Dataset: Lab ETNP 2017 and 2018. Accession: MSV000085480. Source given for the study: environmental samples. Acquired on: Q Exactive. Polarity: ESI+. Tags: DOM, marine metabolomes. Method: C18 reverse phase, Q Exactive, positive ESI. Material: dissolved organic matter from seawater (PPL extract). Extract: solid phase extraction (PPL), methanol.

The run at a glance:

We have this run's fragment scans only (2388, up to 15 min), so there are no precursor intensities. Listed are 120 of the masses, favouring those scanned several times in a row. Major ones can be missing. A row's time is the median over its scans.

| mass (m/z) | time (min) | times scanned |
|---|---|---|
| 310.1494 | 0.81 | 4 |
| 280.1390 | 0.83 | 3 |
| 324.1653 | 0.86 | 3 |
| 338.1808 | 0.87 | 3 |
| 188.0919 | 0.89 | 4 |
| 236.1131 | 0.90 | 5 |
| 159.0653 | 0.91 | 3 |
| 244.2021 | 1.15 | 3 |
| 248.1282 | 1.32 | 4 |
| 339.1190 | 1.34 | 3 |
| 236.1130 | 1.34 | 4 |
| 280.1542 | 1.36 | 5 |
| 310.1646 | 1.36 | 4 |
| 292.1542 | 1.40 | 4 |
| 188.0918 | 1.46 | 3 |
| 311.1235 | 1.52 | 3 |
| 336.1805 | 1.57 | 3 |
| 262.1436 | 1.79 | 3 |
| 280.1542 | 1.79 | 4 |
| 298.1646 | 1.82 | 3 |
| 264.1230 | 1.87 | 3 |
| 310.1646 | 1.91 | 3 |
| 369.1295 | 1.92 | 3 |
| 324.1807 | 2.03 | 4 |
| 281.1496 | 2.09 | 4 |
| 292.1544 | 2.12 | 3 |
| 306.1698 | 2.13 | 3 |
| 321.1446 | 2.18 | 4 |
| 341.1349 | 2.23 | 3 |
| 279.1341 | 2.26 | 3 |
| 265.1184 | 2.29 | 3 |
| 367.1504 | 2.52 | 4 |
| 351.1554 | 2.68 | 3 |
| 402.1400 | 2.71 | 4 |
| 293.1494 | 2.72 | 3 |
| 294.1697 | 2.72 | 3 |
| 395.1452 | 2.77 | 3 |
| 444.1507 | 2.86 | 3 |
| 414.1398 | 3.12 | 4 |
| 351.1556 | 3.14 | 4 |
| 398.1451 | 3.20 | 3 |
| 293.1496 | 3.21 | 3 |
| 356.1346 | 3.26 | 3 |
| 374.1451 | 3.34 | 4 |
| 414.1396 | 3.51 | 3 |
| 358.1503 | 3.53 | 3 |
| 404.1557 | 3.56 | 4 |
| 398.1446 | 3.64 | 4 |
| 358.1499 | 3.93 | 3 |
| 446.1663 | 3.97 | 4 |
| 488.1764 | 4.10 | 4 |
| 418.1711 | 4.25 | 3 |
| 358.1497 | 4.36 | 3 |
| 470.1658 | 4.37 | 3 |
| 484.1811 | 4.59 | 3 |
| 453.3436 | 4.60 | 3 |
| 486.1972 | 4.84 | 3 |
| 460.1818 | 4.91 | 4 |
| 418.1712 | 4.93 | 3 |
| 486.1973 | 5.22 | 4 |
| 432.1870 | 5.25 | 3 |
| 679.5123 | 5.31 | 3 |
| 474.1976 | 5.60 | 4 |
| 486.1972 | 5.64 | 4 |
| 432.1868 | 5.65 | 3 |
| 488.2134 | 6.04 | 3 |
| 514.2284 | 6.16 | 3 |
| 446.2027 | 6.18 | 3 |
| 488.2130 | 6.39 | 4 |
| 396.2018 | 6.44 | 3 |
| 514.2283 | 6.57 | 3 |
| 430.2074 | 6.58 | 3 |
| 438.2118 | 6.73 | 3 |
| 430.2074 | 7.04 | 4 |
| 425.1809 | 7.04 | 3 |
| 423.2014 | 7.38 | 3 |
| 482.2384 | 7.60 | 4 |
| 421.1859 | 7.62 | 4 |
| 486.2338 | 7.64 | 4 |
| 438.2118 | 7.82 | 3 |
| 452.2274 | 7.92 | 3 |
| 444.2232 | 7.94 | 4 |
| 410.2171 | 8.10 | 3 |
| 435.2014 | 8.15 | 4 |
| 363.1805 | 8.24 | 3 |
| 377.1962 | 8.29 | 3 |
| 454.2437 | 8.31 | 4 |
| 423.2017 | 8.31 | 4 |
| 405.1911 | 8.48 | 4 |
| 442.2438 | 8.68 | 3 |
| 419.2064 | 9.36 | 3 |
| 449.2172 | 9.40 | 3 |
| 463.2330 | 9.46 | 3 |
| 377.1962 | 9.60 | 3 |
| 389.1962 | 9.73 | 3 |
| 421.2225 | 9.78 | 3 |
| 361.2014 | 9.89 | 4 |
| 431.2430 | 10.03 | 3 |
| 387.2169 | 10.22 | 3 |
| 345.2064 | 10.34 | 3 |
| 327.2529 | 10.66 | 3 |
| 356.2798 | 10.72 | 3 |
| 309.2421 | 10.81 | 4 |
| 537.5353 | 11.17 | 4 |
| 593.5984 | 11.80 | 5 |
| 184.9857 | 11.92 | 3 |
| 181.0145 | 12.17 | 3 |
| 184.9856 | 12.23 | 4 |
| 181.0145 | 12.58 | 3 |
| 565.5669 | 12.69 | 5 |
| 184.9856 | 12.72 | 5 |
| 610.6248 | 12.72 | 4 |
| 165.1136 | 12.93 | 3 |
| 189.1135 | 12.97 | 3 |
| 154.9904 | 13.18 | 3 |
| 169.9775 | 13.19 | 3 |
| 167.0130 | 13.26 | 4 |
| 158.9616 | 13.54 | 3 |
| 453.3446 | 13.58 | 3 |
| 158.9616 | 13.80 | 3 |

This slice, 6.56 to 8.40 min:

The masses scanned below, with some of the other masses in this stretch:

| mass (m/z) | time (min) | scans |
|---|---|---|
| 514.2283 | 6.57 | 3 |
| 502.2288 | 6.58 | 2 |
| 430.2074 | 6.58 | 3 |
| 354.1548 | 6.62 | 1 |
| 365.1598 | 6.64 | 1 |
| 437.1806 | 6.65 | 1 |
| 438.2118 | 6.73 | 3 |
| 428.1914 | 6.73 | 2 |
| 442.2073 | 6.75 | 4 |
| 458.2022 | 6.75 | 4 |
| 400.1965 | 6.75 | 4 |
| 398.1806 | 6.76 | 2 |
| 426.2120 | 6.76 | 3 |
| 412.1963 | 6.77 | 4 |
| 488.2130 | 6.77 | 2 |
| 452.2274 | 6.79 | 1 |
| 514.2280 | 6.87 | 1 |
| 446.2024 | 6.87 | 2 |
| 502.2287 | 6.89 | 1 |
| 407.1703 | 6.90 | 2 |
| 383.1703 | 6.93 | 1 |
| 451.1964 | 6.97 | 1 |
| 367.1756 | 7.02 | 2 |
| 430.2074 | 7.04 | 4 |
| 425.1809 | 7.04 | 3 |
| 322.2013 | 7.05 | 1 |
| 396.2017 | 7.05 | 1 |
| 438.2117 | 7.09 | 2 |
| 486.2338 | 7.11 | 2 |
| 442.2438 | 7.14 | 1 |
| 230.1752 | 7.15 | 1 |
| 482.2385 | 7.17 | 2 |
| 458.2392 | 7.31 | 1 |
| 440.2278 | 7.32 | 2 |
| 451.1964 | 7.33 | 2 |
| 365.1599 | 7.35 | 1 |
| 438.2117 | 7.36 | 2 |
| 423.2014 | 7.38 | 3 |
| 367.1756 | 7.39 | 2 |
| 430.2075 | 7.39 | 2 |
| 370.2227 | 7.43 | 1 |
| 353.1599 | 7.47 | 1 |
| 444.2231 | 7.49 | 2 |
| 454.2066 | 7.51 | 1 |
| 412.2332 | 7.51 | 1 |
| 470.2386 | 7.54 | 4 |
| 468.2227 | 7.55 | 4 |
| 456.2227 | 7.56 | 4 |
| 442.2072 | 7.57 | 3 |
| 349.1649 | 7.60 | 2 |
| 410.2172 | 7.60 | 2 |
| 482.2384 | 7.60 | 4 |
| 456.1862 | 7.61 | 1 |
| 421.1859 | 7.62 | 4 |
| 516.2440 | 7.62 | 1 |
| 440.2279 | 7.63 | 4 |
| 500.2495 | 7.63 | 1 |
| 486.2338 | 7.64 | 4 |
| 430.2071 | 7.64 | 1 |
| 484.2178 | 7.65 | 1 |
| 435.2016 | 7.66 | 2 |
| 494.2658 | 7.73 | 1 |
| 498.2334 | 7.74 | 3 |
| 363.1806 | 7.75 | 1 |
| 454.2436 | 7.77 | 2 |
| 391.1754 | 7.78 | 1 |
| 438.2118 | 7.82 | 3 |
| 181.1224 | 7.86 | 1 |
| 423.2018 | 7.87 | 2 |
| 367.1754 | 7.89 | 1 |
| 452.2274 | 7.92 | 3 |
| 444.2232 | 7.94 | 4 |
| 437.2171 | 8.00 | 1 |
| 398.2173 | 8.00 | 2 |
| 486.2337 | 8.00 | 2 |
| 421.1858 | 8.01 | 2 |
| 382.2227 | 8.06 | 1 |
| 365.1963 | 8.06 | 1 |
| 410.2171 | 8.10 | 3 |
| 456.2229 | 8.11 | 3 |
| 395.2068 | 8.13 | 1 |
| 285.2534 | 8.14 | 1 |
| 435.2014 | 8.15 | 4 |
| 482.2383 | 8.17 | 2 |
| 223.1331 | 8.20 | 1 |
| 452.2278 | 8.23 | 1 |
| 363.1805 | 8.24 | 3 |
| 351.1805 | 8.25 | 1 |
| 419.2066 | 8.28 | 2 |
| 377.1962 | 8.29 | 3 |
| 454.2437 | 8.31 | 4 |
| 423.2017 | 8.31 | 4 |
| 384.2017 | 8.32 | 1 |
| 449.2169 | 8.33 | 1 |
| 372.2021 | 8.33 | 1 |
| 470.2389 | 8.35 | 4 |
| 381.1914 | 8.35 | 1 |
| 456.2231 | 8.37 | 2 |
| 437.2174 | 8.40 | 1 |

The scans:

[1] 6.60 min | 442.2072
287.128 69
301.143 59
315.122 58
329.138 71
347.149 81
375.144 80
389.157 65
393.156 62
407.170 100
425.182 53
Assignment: Ion C21H32NO9+, likely [M+NH4]+ of C21H28O9; structure open.
Peaks: m/z 425.182 C21H29O9+ (NH3 lost); m/z 407.170 C21H27O8+ (H2O + NH3 lost); m/z 393.156 C20H25O8+; m/z 375.144 C20H23O7+; m/z 347.149 C19H23O6+; m/z 329.138 C19H21O5+; m/z 315.122 C18H19O5+; m/z 301.143 C18H21O4+

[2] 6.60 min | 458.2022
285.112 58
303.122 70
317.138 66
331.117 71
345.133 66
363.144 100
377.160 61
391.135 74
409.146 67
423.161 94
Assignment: Ion formula C21H32NO10+; adduct and structure open.
Peaks: m/z 377.160 C20H25O7+; m/z 363.144 C19H23O7+; m/z 345.133 C19H21O6+; m/z 331.117 C18H19O6+; m/z 317.138 C18H21O5+

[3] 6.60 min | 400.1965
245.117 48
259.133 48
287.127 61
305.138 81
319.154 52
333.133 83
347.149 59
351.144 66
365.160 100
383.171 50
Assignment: Ion C19H30NO8+, likely [M+NH4]+ of C19H26O8; structure open.
Peaks: m/z 383.171 C19H27O8+ (NH3 lost); m/z 365.160 C19H25O7+ (H2O + NH3 lost); m/z 351.144 C18H23O7+; m/z 347.149 C19H23O6+ (2 H2O + NH3 lost); m/z 333.133 C18H21O6+; m/z 319.154 C18H23O5+; m/z 305.138 C17H21O5+; m/z 287.127 C17H19O4+; m/z 259.133 C16H19O3+

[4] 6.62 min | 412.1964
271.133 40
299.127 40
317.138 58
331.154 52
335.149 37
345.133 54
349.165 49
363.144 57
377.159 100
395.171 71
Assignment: Ion C20H30NO8+, likely [M+NH4]+ of C20H26O8; structure open.
Peaks: m/z 395.171 C20H27O8+ (NH3 lost); m/z 377.159 C20H25O7+ (H2O + NH3 lost); m/z 363.144 C19H23O7+; m/z 349.165 C19H25O6+ (CH5NO2 lost); m/z 345.133 C19H21O6+; m/z 335.149 C18H23O6+ (C2H7NO2 lost); m/z 331.154 C19H23O5+; m/z 317.138 C18H21O5+; m/z 299.127 C18H19O4+; m/z 271.133 C17H19O3+

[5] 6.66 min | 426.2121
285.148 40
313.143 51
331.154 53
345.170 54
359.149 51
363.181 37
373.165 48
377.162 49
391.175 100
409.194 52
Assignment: Ion C21H32NO8+, likely [M+NH4]+ of C21H28O8; structure open.
Peaks: m/z 391.175 C21H27O7+ (H2O + NH3 lost); m/z 373.165 C21H25O6+ (2 H2O + NH3 lost); m/z 363.181 C20H27O6+ (CH5NO2 lost); m/z 359.149 C20H23O6+; m/z 345.170 C20H25O5+; m/z 331.154 C19H23O5+; m/z 313.143 C19H21O4+; m/z 285.148 C18H21O3+

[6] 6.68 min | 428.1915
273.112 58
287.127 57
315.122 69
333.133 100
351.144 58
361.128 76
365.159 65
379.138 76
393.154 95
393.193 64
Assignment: Ion C20H30NO9+, likely [M+NH4]+ of C20H26O9; structure open.
Peaks: m/z 393.154 C20H25O8+ (H2O + NH3 lost); m/z 379.138 C19H23O8+; m/z 365.159 C19H25O7+ (CH5NO2 lost); m/z 361.128 C19H21O7+; m/z 351.144 C18H23O7+ (C2H7NO2 lost); m/z 333.133 C18H21O6+; m/z 315.122 C18H19O5+; m/z 287.127 C17H19O4+

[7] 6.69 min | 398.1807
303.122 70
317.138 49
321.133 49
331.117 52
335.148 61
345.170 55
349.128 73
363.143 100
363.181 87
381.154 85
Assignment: Ion C19H28NO8+, likely [M+NH4]+ of C19H24O8; structure open.
Peaks: m/z 381.154 C19H25O8+ (NH3 lost); m/z 363.143 C19H23O7+ (H2O + NH3 lost); m/z 349.128 C18H21O7+; m/z 335.148 C18H23O6+ (CH5NO2 lost); m/z 331.117 C18H19O6+; m/z 321.133 C17H21O6+ (C2H7NO2 lost); m/z 317.138 C18H21O5+; m/z 303.122 C17H19O5+

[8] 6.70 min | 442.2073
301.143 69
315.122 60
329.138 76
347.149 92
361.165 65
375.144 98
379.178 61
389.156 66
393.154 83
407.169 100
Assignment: Ion C21H32NO9+, likely [M+NH4]+ of C21H28O9; structure open.
Peaks: m/z 407.169 C21H27O8+ (H2O + NH3 lost); m/z 393.154 C20H25O8+; m/z 375.144 C20H23O7+; m/z 361.165 C20H25O6+; m/z 347.149 C19H23O6+; m/z 329.138 C19H21O5+; m/z 315.122 C18H19O5+; m/z 301.143 C18H21O4+

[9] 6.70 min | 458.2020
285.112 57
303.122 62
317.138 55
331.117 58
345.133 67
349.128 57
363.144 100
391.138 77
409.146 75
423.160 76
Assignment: Ion C21H32NO10+, likely [M+NH4]+ of C21H28O10; structure open.
Peaks: m/z 391.138 C20H23O8+; m/z 363.144 C19H23O7+; m/z 349.128 C18H21O7+; m/z 345.133 C19H21O6+; m/z 331.117 C18H19O6+; m/z 317.138 C18H21O5+

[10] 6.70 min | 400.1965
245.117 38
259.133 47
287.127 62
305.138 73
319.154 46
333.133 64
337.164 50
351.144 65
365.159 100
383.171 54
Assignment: Ion C19H30NO8+, likely [M+NH4]+ of C19H26O8; structure open.
Peaks: m/z 383.171 C19H27O8+ (NH3 lost); m/z 365.159 C19H25O7+ (H2O + NH3 lost); m/z 351.144 C18H23O7+; m/z 337.164 C18H25O6+ (CH5NO2 lost); m/z 333.133 C18H21O6+; m/z 319.154 C18H23O5+; m/z 305.138 C17H21O5+; m/z 287.127 C17H19O4+; m/z 259.133 C16H19O3+

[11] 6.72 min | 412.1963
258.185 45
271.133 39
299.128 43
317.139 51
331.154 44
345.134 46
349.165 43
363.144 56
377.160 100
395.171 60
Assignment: Ion formula C20H30NO8+; adduct and structure open.
Peaks: m/z 395.171 C20H27O8+ (NH3 lost); m/z 377.160 C20H25O7+ (H2O + NH3 lost); m/z 363.144 C19H23O7+; m/z 349.165 C19H25O6+ (CH5NO2 lost); m/z 345.134 C19H21O6+; m/z 331.154 C19H23O5+; m/z 317.139 C18H21O5+; m/z 299.128 C18H19O4+; m/z 271.133 C17H19O3+; m/z 258.185 C17H24NO+ (C3H6O7 lost)

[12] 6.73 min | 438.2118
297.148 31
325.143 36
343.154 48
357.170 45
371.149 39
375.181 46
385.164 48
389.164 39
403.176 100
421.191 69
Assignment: Ion C22H32NO8+, likely [M+NH4]+ of C22H28O8; structure open. Likely class: Prenol lipids.
Peaks: m/z 403.176 C22H27O7+ (H2O + NH3 lost); m/z 385.164 C22H25O6+ (2 H2O + NH3 lost); m/z 375.181 C21H27O6+ (CH5NO2 lost); m/z 371.149 C21H23O6+; m/z 357.170 C21H25O5+; m/z 343.154 C20H23O5+; m/z 325.143 C20H21O4+; m/z 297.148 C19H21O3+

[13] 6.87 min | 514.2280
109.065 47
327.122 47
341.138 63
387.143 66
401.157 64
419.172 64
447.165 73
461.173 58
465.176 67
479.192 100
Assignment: Ion C24H36NO11+, likely [M+NH4]+ of C24H32O11; structure open.
Peaks: m/z 479.192 C24H31O10+ (H2O + NH3 lost); m/z 465.176 C23H29O10+; m/z 447.165 C23H27O9+; m/z 419.172 C22H27O8+; m/z 387.143 C21H23O7+; m/z 109.065 C7H9O+

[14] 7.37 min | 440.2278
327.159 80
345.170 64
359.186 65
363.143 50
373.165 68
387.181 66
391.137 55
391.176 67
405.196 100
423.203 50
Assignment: Ion C22H34NO8+, likely [M+NH4]+ of C22H30O8; structure open.
Peaks: m/z 423.203 C22H31O8+ (NH3 lost); m/z 391.176 C21H27O7+; m/z 387.181 C22H27O6+ (2 H2O + NH3 lost); m/z 373.165 C21H25O6+; m/z 363.143 C19H23O7+; m/z 359.186 C21H27O5+; m/z 345.170 C20H25O5+; m/z 327.159 C20H23O4+

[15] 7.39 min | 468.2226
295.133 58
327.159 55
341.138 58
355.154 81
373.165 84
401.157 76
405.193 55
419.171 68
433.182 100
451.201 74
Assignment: Ion C23H34NO9+, likely [M+NH4]+ of C23H30O9; structure open.
Peaks: m/z 419.171 C22H27O8+; m/z 373.165 C21H25O6+; m/z 355.154 C21H23O5+; m/z 341.138 C20H21O5+; m/z 327.159 C20H23O4+

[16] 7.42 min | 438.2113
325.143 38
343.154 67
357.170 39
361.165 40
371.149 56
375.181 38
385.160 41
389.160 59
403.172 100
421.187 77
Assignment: Ion C22H32NO8+, likely [M+NH4]+ of C22H28O8; structure open. Likely class: Prenol lipids.
Peaks: m/z 421.187 C22H29O8+ (NH3 lost); m/z 389.160 C21H25O7+; m/z 375.181 C21H27O6+ (CH5NO2 lost); m/z 371.149 C21H23O6+; m/z 361.165 C20H25O6+ (C2H7NO2 lost); m/z 357.170 C21H25O5+; m/z 343.154 C20H23O5+; m/z 325.143 C20H21O4+

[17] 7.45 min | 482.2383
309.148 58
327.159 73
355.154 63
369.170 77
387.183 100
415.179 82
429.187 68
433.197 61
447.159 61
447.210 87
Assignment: Ion C24H36NO9+, likely [M+NH4]+ of C24H32O9; structure open.

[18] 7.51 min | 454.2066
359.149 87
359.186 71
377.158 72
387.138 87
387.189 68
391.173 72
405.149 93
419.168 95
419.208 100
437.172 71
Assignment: Ion formula C22H32NO9+; adduct and structure open. This scan alone may not settle the call.
Peaks: m/z 387.189 C18H29NO8+•; m/z 359.186 C21H27O5+ (CH5NO4 lost); m/z 359.149 C20H23O6+

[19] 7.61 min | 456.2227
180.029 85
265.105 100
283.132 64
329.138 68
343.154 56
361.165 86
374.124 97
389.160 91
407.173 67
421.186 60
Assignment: Ion formula C22H34NO9+; adduct and structure open.
Peaks: m/z 421.186 C22H29O8+ (H2O + NH3 lost); m/z 389.160 C21H25O7+; m/z 361.165 C20H25O6+; m/z 343.154 C20H23O5+; m/z 329.138 C19H21O5+; m/z 180.029 C8H6NO4+

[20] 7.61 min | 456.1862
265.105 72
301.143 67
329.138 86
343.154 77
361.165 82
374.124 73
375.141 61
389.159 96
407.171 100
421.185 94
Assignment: Tentative composition C21H30NO10+.
Peaks: m/z 374.124 C19H20NO7+; m/z 361.165 C20H25O6+ (CH5NO4 lost); m/z 343.154 C20H23O5+; m/z 329.138 C19H21O5+; m/z 301.143 C18H21O4+ (C3H9NO6 lost)

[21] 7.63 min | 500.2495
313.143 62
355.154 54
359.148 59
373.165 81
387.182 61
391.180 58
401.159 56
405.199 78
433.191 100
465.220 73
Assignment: Ion formula C24H38NO10+; adduct and structure open. Another ion of the same compound would help confirm this.

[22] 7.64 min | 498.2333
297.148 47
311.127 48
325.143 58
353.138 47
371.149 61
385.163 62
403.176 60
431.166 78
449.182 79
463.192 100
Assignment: Ion C24H36NO10+, likely [M+NH4]+ of C24H32O10; structure open.
Peaks: m/z 449.182 C23H29O9+; m/z 403.176 C22H27O7+; m/z 385.163 C22H25O6+; m/z 371.149 C21H23O6+; m/z 353.138 C21H21O5+

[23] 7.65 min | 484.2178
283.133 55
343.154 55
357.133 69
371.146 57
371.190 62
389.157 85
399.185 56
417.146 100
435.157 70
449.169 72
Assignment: Ion formula C23H34NO10+; adduct and structure open.

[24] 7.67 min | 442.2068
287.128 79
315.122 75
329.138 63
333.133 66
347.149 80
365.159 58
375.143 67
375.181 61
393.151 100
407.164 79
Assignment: Ion C21H32NO9+, likely [M+NH4]+ of C21H28O9; structure open.
Peaks: m/z 375.143 C20H23O7+; m/z 365.159 C19H25O7+ (C2H7NO2 lost); m/z 347.149 C19H23O6+; m/z 333.133 C18H21O6+; m/z 329.138 C19H21O5+; m/z 315.122 C18H19O5+

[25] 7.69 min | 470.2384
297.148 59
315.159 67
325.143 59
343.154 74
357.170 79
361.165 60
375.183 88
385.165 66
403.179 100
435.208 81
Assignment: Ion formula C23H36NO9+; adduct and structure open.

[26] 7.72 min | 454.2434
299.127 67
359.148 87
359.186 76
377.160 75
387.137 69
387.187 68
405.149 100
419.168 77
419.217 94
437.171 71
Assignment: Ion formula C23H36NO8+; adduct and structure open.

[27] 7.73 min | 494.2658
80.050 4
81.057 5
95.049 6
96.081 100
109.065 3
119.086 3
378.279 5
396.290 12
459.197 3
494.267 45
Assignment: Tentative formulas, best first: C28H36N3O5+ 0.10. Mass differences fit H3PO4 to 396.290. Fragments with one fitting formula: 96.081 C6H10N+, 95.049 C6H7O+.

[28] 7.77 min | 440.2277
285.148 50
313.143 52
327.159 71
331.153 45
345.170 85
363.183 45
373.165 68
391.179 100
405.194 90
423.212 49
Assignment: Ion C22H34NO8+, likely [M+NH4]+ of C22H30O8; structure open.

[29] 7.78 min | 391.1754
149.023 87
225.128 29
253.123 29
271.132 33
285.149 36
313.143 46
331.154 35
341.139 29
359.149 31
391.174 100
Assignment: Ion C21H27O7+, likely [M+H]+ of C21H26O7; structure open.
Peaks: m/z 391.174 precursor; m/z 359.149 C20H23O6+ (CH4O lost); m/z 341.139 C20H21O5+; m/z 331.154 C19H23O5+ (C2H4O2 lost); m/z 313.143 C19H21O4+ (C2H6O3 lost); m/z 285.149 C18H21O3+ (C3H6O4 lost); m/z 271.132 C17H19O3+ (C4H8O4 lost); m/z 253.123 C17H17O2+ (C4H10O5 lost); m/z 225.128 C16H17O+ (C5H10O6 lost); m/z 149.023 C8H5O3+

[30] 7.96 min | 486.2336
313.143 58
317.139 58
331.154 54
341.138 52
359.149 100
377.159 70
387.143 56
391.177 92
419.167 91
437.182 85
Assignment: Ion C23H36NO10+, likely [M+NH4]+ of C23H32O10; structure open.
Peaks: m/z 437.182 C22H29O9+; m/z 391.177 C21H27O7+; m/z 387.143 C21H23O7+; m/z 377.159 C20H25O7+; m/z 359.149 C20H23O6+; m/z 341.138 C20H21O5+

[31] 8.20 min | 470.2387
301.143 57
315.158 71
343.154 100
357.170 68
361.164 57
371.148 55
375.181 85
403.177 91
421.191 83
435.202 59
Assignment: Ion C23H36NO9+, likely [M+NH4]+ of C23H32O9; structure open. This scan alone may not settle the call.
Peaks: m/z 435.202 C23H31O8+ (H2O + NH3 lost); m/z 403.177 C22H27O7+; m/z 375.181 C21H27O6+; m/z 371.148 C21H23O6+; m/z 361.164 C20H25O6+; m/z 357.170 C21H25O5+; m/z 343.154 C20H23O5+

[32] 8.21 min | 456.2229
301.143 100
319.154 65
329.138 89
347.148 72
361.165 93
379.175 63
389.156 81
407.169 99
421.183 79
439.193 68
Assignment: Ion C22H34NO9+, likely [M+NH4]+ of C22H30O9; structure open.
Peaks: m/z 407.169 C21H27O8+; m/z 379.175 C20H27O7+ (C2H7NO2 lost); m/z 361.165 C20H25O6+; m/z 347.148 C19H23O6+; m/z 329.138 C19H21O5+; m/z 319.154 C18H23O5+ (C4H11NO4 lost)

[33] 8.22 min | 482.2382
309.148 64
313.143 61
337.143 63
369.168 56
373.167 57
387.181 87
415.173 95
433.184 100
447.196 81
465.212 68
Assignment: Ion C24H36NO9+, likely [M+NH4]+ of C24H32O9; structure open.
Peaks: m/z 465.212 C24H33O9+ (NH3 lost); m/z 433.184 C23H29O8+; m/z 387.181 C22H27O6+; m/z 337.143 C21H21O4+

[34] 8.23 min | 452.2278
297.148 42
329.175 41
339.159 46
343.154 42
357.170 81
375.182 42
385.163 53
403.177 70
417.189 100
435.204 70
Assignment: Ion C23H34NO8+, likely [M+NH4]+ of C23H30O8; structure open.
Peaks: m/z 403.177 C22H27O7+; m/z 385.163 C22H25O6+; m/z 357.170 C21H25O5+; m/z 343.154 C20H23O5+; m/z 339.159 C21H23O4+; m/z 329.175 C20H25O4+ (C3H9NO4 lost)

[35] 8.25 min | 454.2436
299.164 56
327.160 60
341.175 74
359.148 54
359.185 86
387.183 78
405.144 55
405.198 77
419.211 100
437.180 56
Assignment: Ion formula C23H36NO8+; adduct and structure open. This scan alone may not settle the call.

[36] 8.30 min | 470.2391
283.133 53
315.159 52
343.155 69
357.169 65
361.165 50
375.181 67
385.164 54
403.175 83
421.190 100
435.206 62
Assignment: Ion C23H36NO9+, likely [M+NH4]+ of C23H32O9; structure open.
Peaks: m/z 403.175 C22H27O7+; m/z 385.164 C22H25O6+; m/z 375.181 C21H27O6+; m/z 361.165 C20H25O6+; m/z 357.169 C21H25O5+; m/z 343.155 C20H23O5+

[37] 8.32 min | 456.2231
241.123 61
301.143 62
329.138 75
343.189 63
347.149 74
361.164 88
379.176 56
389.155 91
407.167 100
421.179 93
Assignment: Ion C22H34NO9+, likely [M+NH4]+ of C22H30O9; structure open.
Peaks: m/z 379.176 C20H27O7+ (C2H7NO2 lost); m/z 361.164 C20H25O6+; m/z 347.149 C19H23O6+; m/z 343.189 C21H27O4+; m/z 329.138 C19H21O5+; m/z 241.123 C16H17O2+

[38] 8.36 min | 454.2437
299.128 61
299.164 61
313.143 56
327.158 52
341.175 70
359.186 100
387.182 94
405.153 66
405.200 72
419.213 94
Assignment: Ion C23H36NO8+, likely [M+NH4]+ of C23H32O8; structure open.

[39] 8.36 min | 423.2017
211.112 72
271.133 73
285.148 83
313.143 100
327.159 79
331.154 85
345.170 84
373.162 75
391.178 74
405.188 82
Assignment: Ion C22H31O8+, likely [M+H]+ of C22H30O8; structure open.
Peaks: m/z 345.170 C20H25O5+ (C2H6O3 lost); m/z 331.154 C19H23O5+ (C3H8O3 lost); m/z 327.159 C20H23O4+; m/z 313.143 C19H21O4+; m/z 285.148 C18H21O3+ (C4H10O5 lost); m/z 271.133 C17H19O3+ (C5H12O5 lost); m/z 211.112 C15H15O+

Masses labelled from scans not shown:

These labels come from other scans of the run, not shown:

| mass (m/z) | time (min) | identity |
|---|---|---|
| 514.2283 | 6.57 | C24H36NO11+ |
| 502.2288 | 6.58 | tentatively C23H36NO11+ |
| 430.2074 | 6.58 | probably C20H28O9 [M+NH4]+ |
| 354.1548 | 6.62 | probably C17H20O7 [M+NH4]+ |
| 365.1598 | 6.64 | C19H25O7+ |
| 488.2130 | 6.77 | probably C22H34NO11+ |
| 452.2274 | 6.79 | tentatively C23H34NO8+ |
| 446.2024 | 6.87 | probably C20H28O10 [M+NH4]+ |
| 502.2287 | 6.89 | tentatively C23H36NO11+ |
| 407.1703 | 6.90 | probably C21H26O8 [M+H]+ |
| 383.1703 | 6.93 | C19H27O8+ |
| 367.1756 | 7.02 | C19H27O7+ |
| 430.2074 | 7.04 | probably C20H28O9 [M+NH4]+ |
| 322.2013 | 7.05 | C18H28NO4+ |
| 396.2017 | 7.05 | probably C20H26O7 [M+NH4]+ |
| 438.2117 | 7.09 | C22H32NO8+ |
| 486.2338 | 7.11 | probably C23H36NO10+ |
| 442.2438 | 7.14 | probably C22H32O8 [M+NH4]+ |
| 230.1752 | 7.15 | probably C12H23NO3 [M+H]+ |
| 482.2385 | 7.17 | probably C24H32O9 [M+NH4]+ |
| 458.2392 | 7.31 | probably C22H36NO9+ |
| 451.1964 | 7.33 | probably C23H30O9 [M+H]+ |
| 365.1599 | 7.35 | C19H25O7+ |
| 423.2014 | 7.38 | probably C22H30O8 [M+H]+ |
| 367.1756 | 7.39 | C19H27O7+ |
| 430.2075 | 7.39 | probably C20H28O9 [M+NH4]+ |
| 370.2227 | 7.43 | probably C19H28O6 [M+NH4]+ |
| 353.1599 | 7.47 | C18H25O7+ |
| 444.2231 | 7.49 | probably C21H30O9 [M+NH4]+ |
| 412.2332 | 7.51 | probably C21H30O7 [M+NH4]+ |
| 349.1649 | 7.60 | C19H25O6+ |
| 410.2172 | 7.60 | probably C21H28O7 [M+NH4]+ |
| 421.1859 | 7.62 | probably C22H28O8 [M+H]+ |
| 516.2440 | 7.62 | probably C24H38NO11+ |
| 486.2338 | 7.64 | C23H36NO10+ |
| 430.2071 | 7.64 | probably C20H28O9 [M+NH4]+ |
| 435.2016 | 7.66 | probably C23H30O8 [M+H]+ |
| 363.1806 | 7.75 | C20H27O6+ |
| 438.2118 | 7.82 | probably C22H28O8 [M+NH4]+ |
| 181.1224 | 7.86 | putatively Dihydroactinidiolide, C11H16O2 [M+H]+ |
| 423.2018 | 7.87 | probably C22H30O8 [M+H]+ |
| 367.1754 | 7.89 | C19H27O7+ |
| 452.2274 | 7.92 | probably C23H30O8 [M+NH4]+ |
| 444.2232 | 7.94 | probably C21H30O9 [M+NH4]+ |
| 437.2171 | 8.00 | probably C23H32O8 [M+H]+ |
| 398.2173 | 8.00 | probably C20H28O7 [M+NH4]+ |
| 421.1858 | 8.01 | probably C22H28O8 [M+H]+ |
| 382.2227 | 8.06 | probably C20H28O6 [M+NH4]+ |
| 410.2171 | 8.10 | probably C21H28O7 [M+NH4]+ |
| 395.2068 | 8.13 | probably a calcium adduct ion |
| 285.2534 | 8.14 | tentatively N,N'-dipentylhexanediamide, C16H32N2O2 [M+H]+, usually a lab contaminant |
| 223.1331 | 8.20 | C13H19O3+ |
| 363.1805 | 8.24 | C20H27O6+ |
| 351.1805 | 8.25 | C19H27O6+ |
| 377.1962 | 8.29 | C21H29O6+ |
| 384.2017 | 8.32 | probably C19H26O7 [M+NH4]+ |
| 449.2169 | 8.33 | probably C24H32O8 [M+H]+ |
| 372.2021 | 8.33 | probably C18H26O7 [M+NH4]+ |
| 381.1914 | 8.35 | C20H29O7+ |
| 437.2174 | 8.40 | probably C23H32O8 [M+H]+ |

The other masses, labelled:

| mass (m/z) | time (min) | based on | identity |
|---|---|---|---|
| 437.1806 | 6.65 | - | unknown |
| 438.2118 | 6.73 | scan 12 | probably C22H28O8 [M+NH4]+ |
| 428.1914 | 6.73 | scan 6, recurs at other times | probably C20H26O9 [M+NH4]+ (perhaps background, or a peak's tail) |
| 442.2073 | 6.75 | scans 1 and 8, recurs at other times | probably C21H28O9 [M+NH4]+ (perhaps background, or a peak's tail) |
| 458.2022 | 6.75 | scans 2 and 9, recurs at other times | probably C21H28O10 [M+NH4]+ (perhaps background, or a peak's tail) |
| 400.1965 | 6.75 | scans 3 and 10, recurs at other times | probably C19H26O8 [M+NH4]+ (perhaps background, or a peak's tail) |
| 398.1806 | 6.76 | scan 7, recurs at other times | probably C19H24O8 [M+NH4]+ (perhaps background, or a peak's tail) |
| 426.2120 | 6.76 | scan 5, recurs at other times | probably C21H28O8 [M+NH4]+ (perhaps background, or a peak's tail) |
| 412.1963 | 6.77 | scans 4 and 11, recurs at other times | probably C20H26O8 [M+NH4]+ (perhaps background, or a peak's tail) |
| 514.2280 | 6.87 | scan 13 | probably C24H32O11 [M+NH4]+ |
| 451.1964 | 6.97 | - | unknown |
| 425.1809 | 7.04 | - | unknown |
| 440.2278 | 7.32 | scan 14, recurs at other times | probably C22H30O8 [M+NH4]+ (perhaps background, or a peak's tail) |
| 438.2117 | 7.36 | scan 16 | probably C22H28O8 [M+NH4]+ |
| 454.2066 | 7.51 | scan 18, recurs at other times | probably C22H32NO9+ (perhaps background, or a peak's tail) |
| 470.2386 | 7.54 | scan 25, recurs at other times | probably C23H36NO9+ (perhaps background, or a peak's tail) |
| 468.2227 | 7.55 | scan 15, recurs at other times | probably C23H30O9 [M+NH4]+ (perhaps background, or a peak's tail) |
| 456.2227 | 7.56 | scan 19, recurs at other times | C22H34NO9+ (perhaps background, or a peak's tail) |
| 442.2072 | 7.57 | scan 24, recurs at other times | probably C21H28O9 [M+NH4]+ (perhaps background, or a peak's tail) |
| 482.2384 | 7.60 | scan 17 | probably C24H32O9 [M+NH4]+ |
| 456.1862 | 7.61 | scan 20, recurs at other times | tentatively C21H30NO10+ (perhaps background, or a peak's tail) |
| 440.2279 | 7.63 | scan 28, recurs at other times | probably C22H30O8 [M+NH4]+ (perhaps background, or a peak's tail) |
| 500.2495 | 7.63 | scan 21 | probably C24H38NO10+ |
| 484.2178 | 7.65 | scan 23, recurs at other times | probably C23H34NO10+ (perhaps background, or a peak's tail) |
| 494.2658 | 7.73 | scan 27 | unknown |
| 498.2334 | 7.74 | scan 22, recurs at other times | probably C24H32O10 [M+NH4]+ (perhaps background, or a peak's tail) |
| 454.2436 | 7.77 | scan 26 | probably C23H36NO8+ |
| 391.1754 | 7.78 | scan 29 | probably C21H26O7 [M+H]+ |
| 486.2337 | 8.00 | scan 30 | probably C23H32O10 [M+NH4]+ |
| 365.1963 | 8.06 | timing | probably [M+H]+ of the molecule that gives 382.2227 (C20H28O6) |
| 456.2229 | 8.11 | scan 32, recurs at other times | probably C22H30O9 [M+NH4]+ (perhaps background, or a peak's tail) |
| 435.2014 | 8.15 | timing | probably [M+H]+ of the molecule that gives 452.2278 (C23H30O8) |
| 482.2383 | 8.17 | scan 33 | probably C24H32O9 [M+NH4]+ |
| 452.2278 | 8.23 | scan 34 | probably C23H30O8 [M+NH4]+ |
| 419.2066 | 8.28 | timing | probably [M+H-H2O]+ of the molecule that gives 454.2437 (C23H32O8) |
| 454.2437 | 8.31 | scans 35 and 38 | probably C23H32O8 [M+NH4]+ |
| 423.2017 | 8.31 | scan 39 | probably C22H30O8 [M+H]+ |
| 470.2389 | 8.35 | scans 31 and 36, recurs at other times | probably C23H32O9 [M+NH4]+ (perhaps background, or a peak's tail) |
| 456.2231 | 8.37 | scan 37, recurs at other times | probably C22H30O9 [M+NH4]+ (perhaps background, or a peak's tail) |

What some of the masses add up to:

- At 8.06 min, 2 masses probably come from one molecule, C20H28O6: 382.2227 [M+NH4]+ and 365.1963 [M+H]+.
- At 8.23 min, 2 masses probably come from one molecule, C23H30O8: 452.2278 [M+NH4]+ and 435.2014 [M+H]+.
- At 8.31 min, 2 masses probably come from one molecule, C23H32O8: 454.2437 [M+NH4]+ and 419.2066 [M+H-H2O]+.